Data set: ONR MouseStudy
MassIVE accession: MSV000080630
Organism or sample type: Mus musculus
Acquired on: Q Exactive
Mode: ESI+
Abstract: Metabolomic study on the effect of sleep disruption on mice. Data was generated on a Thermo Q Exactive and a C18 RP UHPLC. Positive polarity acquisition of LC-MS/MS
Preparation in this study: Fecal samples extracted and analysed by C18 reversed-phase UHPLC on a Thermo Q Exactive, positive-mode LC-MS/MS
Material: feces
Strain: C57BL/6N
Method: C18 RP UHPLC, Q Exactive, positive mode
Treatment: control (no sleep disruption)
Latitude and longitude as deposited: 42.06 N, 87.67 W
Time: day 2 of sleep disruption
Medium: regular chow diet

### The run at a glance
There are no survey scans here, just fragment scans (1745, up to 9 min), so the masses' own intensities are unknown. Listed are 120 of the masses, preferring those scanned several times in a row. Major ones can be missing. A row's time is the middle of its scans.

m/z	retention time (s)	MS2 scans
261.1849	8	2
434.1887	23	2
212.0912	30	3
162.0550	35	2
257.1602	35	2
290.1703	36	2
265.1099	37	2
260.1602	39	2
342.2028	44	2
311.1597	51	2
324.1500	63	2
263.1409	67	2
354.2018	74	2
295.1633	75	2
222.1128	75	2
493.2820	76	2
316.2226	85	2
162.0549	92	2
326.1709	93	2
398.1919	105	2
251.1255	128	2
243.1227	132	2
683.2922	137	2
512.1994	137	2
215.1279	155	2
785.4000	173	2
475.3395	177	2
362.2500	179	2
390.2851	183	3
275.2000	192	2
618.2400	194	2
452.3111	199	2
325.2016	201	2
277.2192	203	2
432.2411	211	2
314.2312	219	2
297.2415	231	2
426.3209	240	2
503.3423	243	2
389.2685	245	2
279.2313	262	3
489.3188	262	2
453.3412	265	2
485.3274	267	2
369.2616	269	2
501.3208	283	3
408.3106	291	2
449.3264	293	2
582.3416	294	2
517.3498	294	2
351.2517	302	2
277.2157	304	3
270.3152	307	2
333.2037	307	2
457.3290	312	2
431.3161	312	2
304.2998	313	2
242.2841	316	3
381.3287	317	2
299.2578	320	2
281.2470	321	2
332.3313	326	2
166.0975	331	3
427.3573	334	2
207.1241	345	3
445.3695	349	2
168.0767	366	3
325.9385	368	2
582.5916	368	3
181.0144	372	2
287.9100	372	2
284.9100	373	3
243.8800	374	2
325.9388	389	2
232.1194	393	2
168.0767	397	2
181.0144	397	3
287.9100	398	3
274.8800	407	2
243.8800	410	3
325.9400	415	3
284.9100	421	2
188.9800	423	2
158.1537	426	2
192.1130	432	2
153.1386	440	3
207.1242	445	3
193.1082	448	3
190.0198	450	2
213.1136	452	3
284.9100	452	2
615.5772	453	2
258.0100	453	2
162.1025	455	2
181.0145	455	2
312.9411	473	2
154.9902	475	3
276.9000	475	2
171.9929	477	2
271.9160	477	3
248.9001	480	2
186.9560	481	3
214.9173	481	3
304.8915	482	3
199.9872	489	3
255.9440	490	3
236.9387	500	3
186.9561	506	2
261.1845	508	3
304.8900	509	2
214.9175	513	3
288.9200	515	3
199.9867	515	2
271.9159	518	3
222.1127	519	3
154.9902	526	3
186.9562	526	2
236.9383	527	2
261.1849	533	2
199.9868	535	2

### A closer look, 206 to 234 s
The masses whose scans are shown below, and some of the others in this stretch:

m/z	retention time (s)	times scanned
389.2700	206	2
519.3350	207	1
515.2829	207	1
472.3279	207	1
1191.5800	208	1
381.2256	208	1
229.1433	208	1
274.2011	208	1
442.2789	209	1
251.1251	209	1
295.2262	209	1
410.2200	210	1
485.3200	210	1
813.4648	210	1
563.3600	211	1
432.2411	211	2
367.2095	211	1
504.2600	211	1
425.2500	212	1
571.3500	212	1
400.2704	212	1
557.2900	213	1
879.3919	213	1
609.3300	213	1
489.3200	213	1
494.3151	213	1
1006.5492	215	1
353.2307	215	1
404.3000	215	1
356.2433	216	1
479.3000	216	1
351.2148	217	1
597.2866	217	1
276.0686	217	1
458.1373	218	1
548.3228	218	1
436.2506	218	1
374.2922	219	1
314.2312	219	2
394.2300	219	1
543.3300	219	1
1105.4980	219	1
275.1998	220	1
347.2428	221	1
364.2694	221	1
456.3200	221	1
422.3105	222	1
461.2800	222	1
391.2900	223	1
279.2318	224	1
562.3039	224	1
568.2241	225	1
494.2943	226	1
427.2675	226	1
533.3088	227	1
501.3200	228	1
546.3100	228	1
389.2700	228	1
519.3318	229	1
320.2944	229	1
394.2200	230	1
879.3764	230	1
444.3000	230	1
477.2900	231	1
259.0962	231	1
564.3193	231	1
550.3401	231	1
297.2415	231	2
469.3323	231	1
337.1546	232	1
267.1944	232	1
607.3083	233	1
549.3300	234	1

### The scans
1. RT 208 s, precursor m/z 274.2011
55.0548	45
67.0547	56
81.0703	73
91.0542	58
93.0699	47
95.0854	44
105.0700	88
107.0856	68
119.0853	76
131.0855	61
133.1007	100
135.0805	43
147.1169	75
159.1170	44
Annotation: Ion formula C14H28NO4+; adduct and structure open. (p = 0.99).
Annotated peaks: 55.0548: C4H7+ | 67.0547: C5H7+ | 81.0703: C6H9+ | 91.0542: C7H7+ | 93.0699: C7H9+ | 95.0854: C7H11+ | 105.0700: C8H9+ | 107.0856: C8H11+ | 119.0853: C9H11+ | 131.0855: C10H11+ | 133.1007: C10H13+ | 135.0805: C9H11O+ | 147.1169: C11H15+ | 159.1170: C12H15+

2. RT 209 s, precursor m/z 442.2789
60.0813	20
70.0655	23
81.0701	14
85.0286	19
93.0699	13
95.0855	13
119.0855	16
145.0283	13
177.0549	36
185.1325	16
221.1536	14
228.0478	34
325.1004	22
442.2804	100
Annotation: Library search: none. No formula scored well. Small ions: 119.0855 C9H11+, 95.0855 C7H11+, 93.0699 C7H9+, 85.0286 C4H5O2+, 81.0701 C6H9+, 70.0655 C4H8N+, 60.0813 C3H10N+. Often a marker: 85.0286 (the acylcarnitine marker), 70.0655 (proline immonium); isomers are possible.

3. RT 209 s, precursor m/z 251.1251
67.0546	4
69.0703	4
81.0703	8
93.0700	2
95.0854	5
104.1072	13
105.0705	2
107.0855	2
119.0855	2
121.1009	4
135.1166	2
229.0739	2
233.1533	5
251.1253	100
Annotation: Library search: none. No formula scored well. Small ions: 135.1166 C10H15+, 107.0855 C8H11+, 104.1072 C5H14NO+, 95.0854 C7H11+, 93.0700 C7H9+, 81.0703 C6H9+, 69.0703 C5H9+, 67.0546 C5H7+. Often a marker: 104.1072 (choline); isomers are possible.

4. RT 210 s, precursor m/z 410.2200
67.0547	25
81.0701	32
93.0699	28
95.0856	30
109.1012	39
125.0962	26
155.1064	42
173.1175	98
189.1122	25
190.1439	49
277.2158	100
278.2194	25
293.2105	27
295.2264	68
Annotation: Ion formula C18H36NO7S+; adduct and structure open. (p = 0.90).
Annotated peaks: 67.0547: C5H7+ | 81.0701: C6H9+ | 93.0699: C7H9+ | 95.0856: C7H11+ | 109.1012: C8H13+ | 125.0962: C8H13O+ | 155.1064: C9H15O2+ | 173.1175: C9H17O3+ | 189.1122: C9H17O4+ | 190.1439: C9H20NO3+

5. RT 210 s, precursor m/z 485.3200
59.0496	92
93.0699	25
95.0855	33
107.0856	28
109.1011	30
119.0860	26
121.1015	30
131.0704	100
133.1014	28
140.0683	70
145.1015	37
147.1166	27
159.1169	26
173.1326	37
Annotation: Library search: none. No formula scored well. Small ions: 173.1326 C13H17+, 159.1169 C12H15+, 147.1166 C11H15+, 145.1015 C11H13+, 133.1014 C10H13+, 119.0860 C9H11+, 109.1011 C8H13+, 107.0856 C8H11+, 95.0855 C7H11+, 93.0699 C7H9+, 59.0496 C3H7O+.

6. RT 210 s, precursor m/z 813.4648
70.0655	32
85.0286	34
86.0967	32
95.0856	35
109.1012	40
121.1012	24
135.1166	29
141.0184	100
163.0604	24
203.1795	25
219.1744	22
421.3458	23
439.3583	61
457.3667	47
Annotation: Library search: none. No formula scored well. Small ions: 135.1166 C10H15+, 109.1012 C8H13+, 95.0856 C7H11+, 86.0967 C5H12N+, 85.0286 C4H5O2+, 70.0655 C4H8N+. Often a marker: 86.0967 (leucine or isoleucine immonium), 70.0655 (proline immonium); isomers are possible.

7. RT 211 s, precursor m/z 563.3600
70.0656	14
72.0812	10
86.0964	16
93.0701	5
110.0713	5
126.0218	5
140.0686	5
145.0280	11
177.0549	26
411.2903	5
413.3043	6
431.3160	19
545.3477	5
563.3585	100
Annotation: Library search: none. Ranked ion formulas (unconfirmed): C33H47N4O4+, score 0.11. Mass differences fit H2O to 545.3477, C5H8O4 to 431.3160. Small ions: 93.0701 C7H9+, 86.0964 C5H12N+, 72.0812 C4H10N+, 70.0656 C4H8N+. Often a marker: 86.0964 (leucine or isoleucine immonium), 70.0656 (proline immonium); isomers are possible.

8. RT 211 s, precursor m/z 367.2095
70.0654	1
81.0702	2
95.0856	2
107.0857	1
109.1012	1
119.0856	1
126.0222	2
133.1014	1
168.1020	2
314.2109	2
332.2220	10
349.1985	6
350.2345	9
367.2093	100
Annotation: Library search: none. No formula scored well. Mass differences fit H2O to 349.1985. Small ions: 133.1014 C10H13+, 119.0856 C9H11+, 109.1012 C8H13+, 107.0857 C8H11+, 95.0856 C7H11+, 81.0702 C6H9+, 70.0654 C4H8N+.

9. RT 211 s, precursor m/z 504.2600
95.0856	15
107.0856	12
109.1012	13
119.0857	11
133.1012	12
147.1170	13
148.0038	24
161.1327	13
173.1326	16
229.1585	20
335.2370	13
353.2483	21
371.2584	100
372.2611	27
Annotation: Ion formula C24H42NO8S+; adduct and structure open. (p = 0.98).
Annotated peaks: 95.0856: C7H11+ | 107.0856: C8H11+ | 109.1012: C8H13+ | 119.0857: C9H11+ | 133.1012: C10H13+ | 147.1170: C11H15+ | 161.1327: C12H17+ | 173.1326: C13H17+ | 229.1585: C16H21O+

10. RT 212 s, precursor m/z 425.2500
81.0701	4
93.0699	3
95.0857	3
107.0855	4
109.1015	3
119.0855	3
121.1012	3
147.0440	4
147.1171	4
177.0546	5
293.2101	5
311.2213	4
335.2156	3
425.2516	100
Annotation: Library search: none. No formula scored well. Mass differences fit C5H8O4 to 293.2101. Small ions: 147.1171 C11H15+, 119.0855 C9H11+, 109.1015 C8H13+, 107.0855 C8H11+, 95.0857 C7H11+, 93.0699 C7H9+, 81.0701 C6H9+.

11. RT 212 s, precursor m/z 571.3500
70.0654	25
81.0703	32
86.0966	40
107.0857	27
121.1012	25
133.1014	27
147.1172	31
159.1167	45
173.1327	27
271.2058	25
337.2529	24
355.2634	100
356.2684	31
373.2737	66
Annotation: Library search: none. No formula scored well. Small ions: 173.1327 C13H17+, 159.1167 C12H15+, 147.1172 C11H15+, 133.1014 C10H13+, 107.0857 C8H11+, 86.0966 C5H12N+, 81.0703 C6H9+, 70.0654 C4H8N+. Often a marker: 86.0966 (leucine or isoleucine immonium), 70.0654 (proline immonium); isomers are possible.

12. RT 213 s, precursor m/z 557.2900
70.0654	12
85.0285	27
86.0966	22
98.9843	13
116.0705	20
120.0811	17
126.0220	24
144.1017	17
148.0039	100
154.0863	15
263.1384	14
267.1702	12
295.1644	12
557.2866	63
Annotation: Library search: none. No formula scored well. Small ions: 120.0811 C8H10N+, 116.0705 C5H10NO2+, 86.0966 C5H12N+, 85.0285 C4H5O2+, 70.0654 C4H8N+. Often a marker: 120.0811 (phenylalanine immonium), 86.0966 (leucine or isoleucine immonium); isomers are possible.

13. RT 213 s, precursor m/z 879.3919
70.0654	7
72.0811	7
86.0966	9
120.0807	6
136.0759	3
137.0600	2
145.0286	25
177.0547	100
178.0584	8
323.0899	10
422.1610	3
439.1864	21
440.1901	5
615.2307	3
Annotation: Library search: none. No formula scored well. Small ions: 120.0807 C8H10N+, 86.0966 C5H12N+, 72.0811 C4H10N+, 70.0654 C4H8N+.

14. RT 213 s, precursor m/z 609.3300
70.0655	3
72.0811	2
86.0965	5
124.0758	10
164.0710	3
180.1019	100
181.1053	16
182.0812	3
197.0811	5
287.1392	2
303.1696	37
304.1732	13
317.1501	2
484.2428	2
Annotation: Tentative composition C33H45N4O7+. (p = 0.87). Likely class: Tetrapyrroles and derivatives.
Annotated peaks: 86.0965: C5H12N+ | 124.0758: C7H10NO+ | 180.1019: C10H14NO2+ | 303.1696: C17H23N2O3+

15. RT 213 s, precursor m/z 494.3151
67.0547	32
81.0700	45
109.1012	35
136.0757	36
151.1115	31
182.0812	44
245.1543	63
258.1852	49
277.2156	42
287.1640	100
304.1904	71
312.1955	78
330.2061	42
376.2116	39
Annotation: Likely formula C27H43NO7 ([M+H]+, ion C27H44NO7+). (p = 0.87).
Annotated peaks: 67.0547: C5H7+ | 81.0700: C6H9+ | 109.1012: C8H13+ | 136.0757: C8H10NO+ | 151.1115: C10H15O+ | 182.0812: C9H12NO3+ | 245.1543: C16H21O2+ | 258.1852: C17H24NO+ | 277.2156: C18H29O2+ | 287.1640: C18H23O3+ | 304.1904: C18H26NO3+ | 312.1955: C17H28O5+• | 330.2061: C20H28NO3+ | 376.2116: C21H30NO5+

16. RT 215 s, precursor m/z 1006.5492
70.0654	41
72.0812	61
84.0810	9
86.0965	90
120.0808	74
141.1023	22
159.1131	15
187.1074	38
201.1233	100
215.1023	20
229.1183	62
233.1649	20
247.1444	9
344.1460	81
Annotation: Likely formula C47H75N9O15 ([M+H]+, ion C47H76N9O15+). (p = 0.71).
Annotated peaks: 70.0654: C4H8N+ | 72.0812: C4H10N+ | 84.0810: C5H10N+ | 86.0965: C5H12N+ | 120.0808: C8H10N+ | 141.1023: C7H13N2O+ | 159.1131: C7H15N2O2+ | 187.1074: C8H15N2O3+ | 201.1233: C9H17N2O3+ | 215.1023: C9H15N2O4+ | 233.1649: C14H21N2O+ | 247.1444: C14H19N2O2+

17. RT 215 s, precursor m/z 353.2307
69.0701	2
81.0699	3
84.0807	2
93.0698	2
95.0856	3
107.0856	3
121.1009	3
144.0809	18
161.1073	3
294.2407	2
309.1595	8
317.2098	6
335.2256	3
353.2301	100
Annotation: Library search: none. No formula scored well. Mass differences fit 2 H2O to 317.2098. Small ions: 161.1073 C10H13N2+, 144.0809 C10H10N+, 107.0856 C8H11+, 95.0856 C7H11+, 93.0698 C7H9+, 84.0807 C5H10N+, 81.0699 C6H9+, 69.0701 C5H9+.

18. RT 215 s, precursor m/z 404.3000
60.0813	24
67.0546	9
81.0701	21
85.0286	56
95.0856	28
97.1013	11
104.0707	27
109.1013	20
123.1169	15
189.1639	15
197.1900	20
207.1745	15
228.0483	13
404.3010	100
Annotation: [M+H]+ of CAR 14:0;O2, C21H41NO6 (rule-based lipid annotation).
Annotated peaks: 60.0813: C3H10N+ | 67.0546: C5H7+ | 81.0701: C6H9+ | 85.0286: C4H5O2+ | 95.0856: C7H11+ | 97.1013: C7H13+ | 104.0707: C4H10NO2+ | 109.1013: C8H13+ | 123.1169: C9H15+ | 189.1639: C14H21+ | 197.1900: C13H25O+ | 207.1745: C14H23O+ | 404.3010: C21H42NO6+ precursor

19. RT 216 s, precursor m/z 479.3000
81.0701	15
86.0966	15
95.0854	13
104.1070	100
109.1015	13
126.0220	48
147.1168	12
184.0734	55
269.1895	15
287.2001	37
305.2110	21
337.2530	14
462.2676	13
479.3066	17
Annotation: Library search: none. No formula scored well. Small ions: 147.1168 C11H15+, 109.1015 C8H13+, 104.1070 C5H14NO+, 95.0854 C7H11+, 86.0966 C5H12N+, 81.0701 C6H9+. Often a marker: 104.1070 (choline); isomers are possible.

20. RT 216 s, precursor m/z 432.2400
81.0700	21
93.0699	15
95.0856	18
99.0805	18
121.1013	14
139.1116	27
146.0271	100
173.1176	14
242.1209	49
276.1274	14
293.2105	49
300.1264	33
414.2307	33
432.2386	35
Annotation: Tentative composition C21H38NO6S+. A better scan would help confirm this. (p = 0.71).
Annotated peaks: 81.0700: C6H9+ | 93.0699: C7H9+ | 95.0856: C7H11+ | 99.0805: C6H11O+ | 139.1116: C9H15O+ | 146.0271: C5H8NO2S+ | 173.1176: C9H17O3+ | 242.1209: C12H20NO2S+ | 276.1274: C12H22NO4S+ | 293.2105: C18H29O3+ | 300.1264: C14H22NO4S+ | 414.2307: C21H36NO5S+ (loss of H2O) | 432.2386: C21H38NO6S+ precursor

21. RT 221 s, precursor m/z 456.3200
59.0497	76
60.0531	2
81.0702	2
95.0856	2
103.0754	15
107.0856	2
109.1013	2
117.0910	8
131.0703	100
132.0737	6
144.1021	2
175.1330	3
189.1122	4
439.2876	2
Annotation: Tentative composition C21H46NO9+. A better scan would help confirm this. (p = 0.59).
Annotated peaks: 59.0497: C3H7O+ | 103.0754: C5H11O2+ | 117.0910: C6H13O2+ | 131.0703: C6H11O3+ | 189.1122: C9H17O4+

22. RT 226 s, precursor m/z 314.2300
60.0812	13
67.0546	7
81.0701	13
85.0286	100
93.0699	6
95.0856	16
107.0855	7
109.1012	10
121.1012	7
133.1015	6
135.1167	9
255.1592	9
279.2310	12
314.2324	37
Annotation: Tentative composition C17H32NO4+. A better scan would help confirm this. (p = 0.67).
Annotated peaks: 60.0812: C3H10N+ | 67.0546: C5H7+ | 81.0701: C6H9+ | 85.0286: C4H5O2+ | 93.0699: C7H9+ | 95.0856: C7H11+ | 107.0855: C8H11+ | 109.1012: C8H13+ | 133.1015: C10H13+ | 135.1167: C10H15+ | 255.1592: C14H23O4+ (loss of C3H9N) | 314.2324: C17H32NO4+ precursor

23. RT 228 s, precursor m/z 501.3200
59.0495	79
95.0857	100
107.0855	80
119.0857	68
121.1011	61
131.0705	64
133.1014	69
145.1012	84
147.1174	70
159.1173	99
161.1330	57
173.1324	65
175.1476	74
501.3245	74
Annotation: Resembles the [M+H-H2O]+ spectrum of 9-acetyl-17-hydroxy-10,14-dimethyl-20-oxahexacyclo[11.9.0.0<2,10>.0<4,9>.0<14, 19>.0<19,21>]docosane (CC(=O)C12CCCCC1CC1C3CC4OC45CC(O)CCC5(C)C3CCC12C, m/z 369.2788); the precursor differs by +C5H8O4. Ion formula C30H45O6+. Treat the relationship as a lead only.
Annotated peaks: 95.0857: C7H11+ | 107.0855: C8H11+ | 119.0857: C9H11+ | 133.1014: C10H13+ | 145.1012: C11H13+ | 147.1174: C11H15+ | 159.1173: C12H15+ | 161.1330: C12H17+ | 173.1324: C13H17+ | 175.1476: C13H19+ | 501.3245: C30H45O6+ precursor

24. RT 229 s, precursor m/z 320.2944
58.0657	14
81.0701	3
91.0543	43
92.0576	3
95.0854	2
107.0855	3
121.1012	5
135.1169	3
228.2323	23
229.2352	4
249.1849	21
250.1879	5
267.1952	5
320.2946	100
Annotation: [M]+ of C21H38NO; probably benzyl-(12-hydroxydodecyl)-dimethylazanium, C[N+](C)(CCCCCCCCCCCCO)Cc1ccccc1 or a near isomer. (p = 0.74). Likely class: Benzene and substituted derivatives.
Annotated peaks: 58.0657: C3H8N+ | 81.0701: C6H9+ | 91.0543: C7H7+ | 95.0854: C7H11+ | 107.0855: C8H11+ | 135.1169: C10H15+ | 228.2323: C14H30NO+ (loss of C7H8) | 320.2946: C21H38NO+ precursor

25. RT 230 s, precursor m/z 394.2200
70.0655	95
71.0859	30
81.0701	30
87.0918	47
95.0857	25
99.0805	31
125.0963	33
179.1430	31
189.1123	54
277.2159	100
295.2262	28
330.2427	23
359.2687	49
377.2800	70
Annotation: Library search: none. No formula scored well. Small ions: 95.0857 C7H11+, 87.0918 C4H11N2+, 81.0701 C6H9+, 71.0859 C5H11+, 70.0655 C4H8N+. Often a marker: 70.0655 (proline immonium); isomers are possible.

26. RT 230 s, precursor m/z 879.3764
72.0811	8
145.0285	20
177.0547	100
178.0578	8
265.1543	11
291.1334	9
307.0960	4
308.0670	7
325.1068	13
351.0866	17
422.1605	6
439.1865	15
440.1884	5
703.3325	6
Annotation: Likely formula C48H54N4O12 ([M+H]+, ion C48H55N4O12+). (p = 0.88).
Annotated peaks: 72.0811: C4H10N+ | 145.0285: C9H5O2+ | 177.0547: C10H9O3+ | 265.1543: C14H21N2O3+ | 291.1334: C15H19N2O4+ | 308.0670: C16H10N3O4+ | 422.1605: C24H24NO6+ | 439.1865: C24H27N2O6+

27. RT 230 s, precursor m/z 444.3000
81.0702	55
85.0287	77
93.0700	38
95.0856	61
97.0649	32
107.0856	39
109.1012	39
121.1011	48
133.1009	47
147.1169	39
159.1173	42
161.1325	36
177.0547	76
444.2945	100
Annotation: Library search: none. No formula scored well. Small ions: 161.1325 C12H17+, 159.1173 C12H15+, 147.1169 C11H15+, 133.1009 C10H13+, 109.1012 C8H13+, 107.0856 C8H11+, 95.0856 C7H11+, 93.0700 C7H9+, 85.0287 C4H5O2+, 81.0702 C6H9+.

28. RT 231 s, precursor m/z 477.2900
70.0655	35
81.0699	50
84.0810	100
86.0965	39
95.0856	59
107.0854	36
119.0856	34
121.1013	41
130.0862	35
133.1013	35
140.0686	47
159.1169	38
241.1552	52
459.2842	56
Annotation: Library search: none. No formula scored well. Small ions: 159.1169 C12H15+, 133.1013 C10H13+, 119.0856 C9H11+, 107.0854 C8H11+, 95.0856 C7H11+, 86.0965 C5H12N+, 84.0810 C5H10N+, 81.0699 C6H9+, 70.0655 C4H8N+. Often a marker: 86.0965 (leucine or isoleucine immonium), 84.0810 (lysine or pipecolate immonium), 70.0655 (proline immonium); isomers are possible.

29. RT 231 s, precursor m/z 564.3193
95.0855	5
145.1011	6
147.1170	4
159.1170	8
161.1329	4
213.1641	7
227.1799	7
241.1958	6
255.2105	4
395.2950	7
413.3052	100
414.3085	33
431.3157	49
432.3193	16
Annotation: Likely formula C27H46O9S ([M+NH4]+, ion C27H50NO9S+).

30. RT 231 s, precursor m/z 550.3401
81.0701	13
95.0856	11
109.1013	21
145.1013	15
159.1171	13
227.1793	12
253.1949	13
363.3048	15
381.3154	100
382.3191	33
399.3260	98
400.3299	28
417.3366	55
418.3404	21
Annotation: Likely formula C27H48O8S ([M+NH4]+, ion C27H52NO8S+).

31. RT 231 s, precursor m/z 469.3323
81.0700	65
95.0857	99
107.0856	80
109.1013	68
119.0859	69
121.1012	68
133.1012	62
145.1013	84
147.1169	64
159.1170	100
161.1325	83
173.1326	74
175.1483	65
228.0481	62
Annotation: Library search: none. No formula scored well. Small ions: 173.1326 C13H17+, 161.1325 C12H17+, 159.1170 C12H15+, 147.1169 C11H15+, 145.1013 C11H13+, 133.1012 C10H13+, 119.0859 C9H11+, 109.1013 C8H13+, 107.0856 C8H11+, 95.0857 C7H11+, 81.0700 C6H9+.

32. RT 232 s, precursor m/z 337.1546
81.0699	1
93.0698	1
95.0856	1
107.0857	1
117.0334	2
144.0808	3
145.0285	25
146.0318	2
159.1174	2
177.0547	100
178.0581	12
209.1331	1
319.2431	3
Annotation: [M+H]+ of C20H20N2O3, probably COc1cc(C=CC(=O)NCCc2c[nH]c3ccccc23)ccc1O. (p = 0.76).
Annotated peaks: 145.0285: C9H5O2+ | 177.0547: C10H9O3+ feruloyl acylium
Possible structures for C20H20N2O3 [M+H]+ (probability): 76% COc1cc(C=CC(=O)NCCc2c[nH]c3ccccc23)ccc1O | 24% none of these

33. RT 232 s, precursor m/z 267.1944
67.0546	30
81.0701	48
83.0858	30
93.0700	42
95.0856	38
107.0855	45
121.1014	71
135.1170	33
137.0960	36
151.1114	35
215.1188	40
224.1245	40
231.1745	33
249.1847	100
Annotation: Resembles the [M+H-2H2O]+ spectrum of FA 18:2;O3 (m/z 293.2111); the precursor differs by -C2H2. That gives C16H27O3+. The link is tentative.
Annotated peaks: 67.0546: C5H7+ | 81.0701: C6H9+ | 83.0858: C6H11+ | 93.0700: C7H9+ | 95.0856: C7H11+ | 107.0855: C8H11+ | 135.1170: C10H15+ | 137.0960: C9H13O+ | 151.1114: C10H15O+ | 231.1745: C16H23O+ (loss of 2 H2O) | 249.1847: C16H25O2+ (loss of H2O)

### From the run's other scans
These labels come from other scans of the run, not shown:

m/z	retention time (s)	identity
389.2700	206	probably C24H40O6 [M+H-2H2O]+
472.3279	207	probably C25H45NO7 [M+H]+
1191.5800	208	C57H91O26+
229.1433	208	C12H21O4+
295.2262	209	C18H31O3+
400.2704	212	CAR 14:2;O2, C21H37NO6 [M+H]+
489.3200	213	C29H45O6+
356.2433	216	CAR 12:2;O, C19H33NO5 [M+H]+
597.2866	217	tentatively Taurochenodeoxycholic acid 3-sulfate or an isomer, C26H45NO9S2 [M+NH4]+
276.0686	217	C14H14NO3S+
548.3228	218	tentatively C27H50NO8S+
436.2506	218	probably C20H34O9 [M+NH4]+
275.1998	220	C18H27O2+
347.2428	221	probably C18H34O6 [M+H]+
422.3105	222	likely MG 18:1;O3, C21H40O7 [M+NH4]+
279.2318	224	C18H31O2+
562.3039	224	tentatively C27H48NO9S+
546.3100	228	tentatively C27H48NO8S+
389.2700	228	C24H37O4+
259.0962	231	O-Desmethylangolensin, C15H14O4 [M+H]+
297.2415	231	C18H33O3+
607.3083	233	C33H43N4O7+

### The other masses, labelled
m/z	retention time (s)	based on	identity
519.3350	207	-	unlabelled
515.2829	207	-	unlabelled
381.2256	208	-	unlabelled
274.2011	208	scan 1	C14H28NO4+
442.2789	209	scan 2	unlabelled
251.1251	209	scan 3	unlabelled
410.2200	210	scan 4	C18H36NO7S+
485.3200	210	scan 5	unlabelled
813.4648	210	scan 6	unlabelled
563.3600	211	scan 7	unlabelled
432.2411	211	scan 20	tentatively C21H38NO6S+
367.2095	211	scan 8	unlabelled
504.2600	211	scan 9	C24H42NO8S+
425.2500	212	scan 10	unlabelled
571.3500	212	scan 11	unlabelled
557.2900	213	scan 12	unlabelled
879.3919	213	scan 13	unlabelled
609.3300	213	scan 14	tentatively C33H45N4O7+
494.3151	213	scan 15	probably C27H43NO7 [M+H]+
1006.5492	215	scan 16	probably C47H75N9O15 [M+H]+
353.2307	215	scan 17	unlabelled
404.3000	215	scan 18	CAR 14:0;O2, C21H41NO6 [M+H]+
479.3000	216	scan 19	unlabelled
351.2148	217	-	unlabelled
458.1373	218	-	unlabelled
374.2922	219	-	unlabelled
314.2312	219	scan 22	tentatively C17H32NO4+
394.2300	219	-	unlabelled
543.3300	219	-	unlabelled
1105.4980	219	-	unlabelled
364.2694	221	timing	probably [M+NH4]+ of the molecule that gives 347.2428 (C18H34O6)
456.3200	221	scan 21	tentatively C21H46NO9+
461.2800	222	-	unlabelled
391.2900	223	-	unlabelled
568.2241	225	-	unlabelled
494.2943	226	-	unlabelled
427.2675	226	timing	probably [M+Na]+ of the molecule that gives 422.3105 (likely MG 18:1;O3)
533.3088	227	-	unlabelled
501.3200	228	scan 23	C30H45O6+
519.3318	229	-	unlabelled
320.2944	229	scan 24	likely benzyl-(12-hydroxydodecyl)-dimethylazanium or an isomer, C21H38NO [M]+, usually a lab contaminant
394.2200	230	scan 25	unlabelled
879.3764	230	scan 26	probably C48H54N4O12 [M+H]+
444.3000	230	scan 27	unlabelled
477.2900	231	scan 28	unlabelled
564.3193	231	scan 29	probably C27H46O9S [M+NH4]+
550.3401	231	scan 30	probably C27H48O8S [M+NH4]+
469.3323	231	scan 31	unlabelled
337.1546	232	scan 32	likely COc1cc(C=CC(=O)NCCc2c[nH]c3ccccc23)ccc1O, C20H20N2O3 [M+H]+
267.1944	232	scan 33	C16H27O3+
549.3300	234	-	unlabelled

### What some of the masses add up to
- At 221 s, 2 masses probably come from one molecule, C18H34O6: 347.2428 [M+H]+ and 364.2694 [M+NH4]+.
- At 222 s, 2 masses probably come from one molecule, likely MG 18:1;O3 (C21H40O7): 422.3105 [M+NH4]+ and 427.2675 [M+Na]+.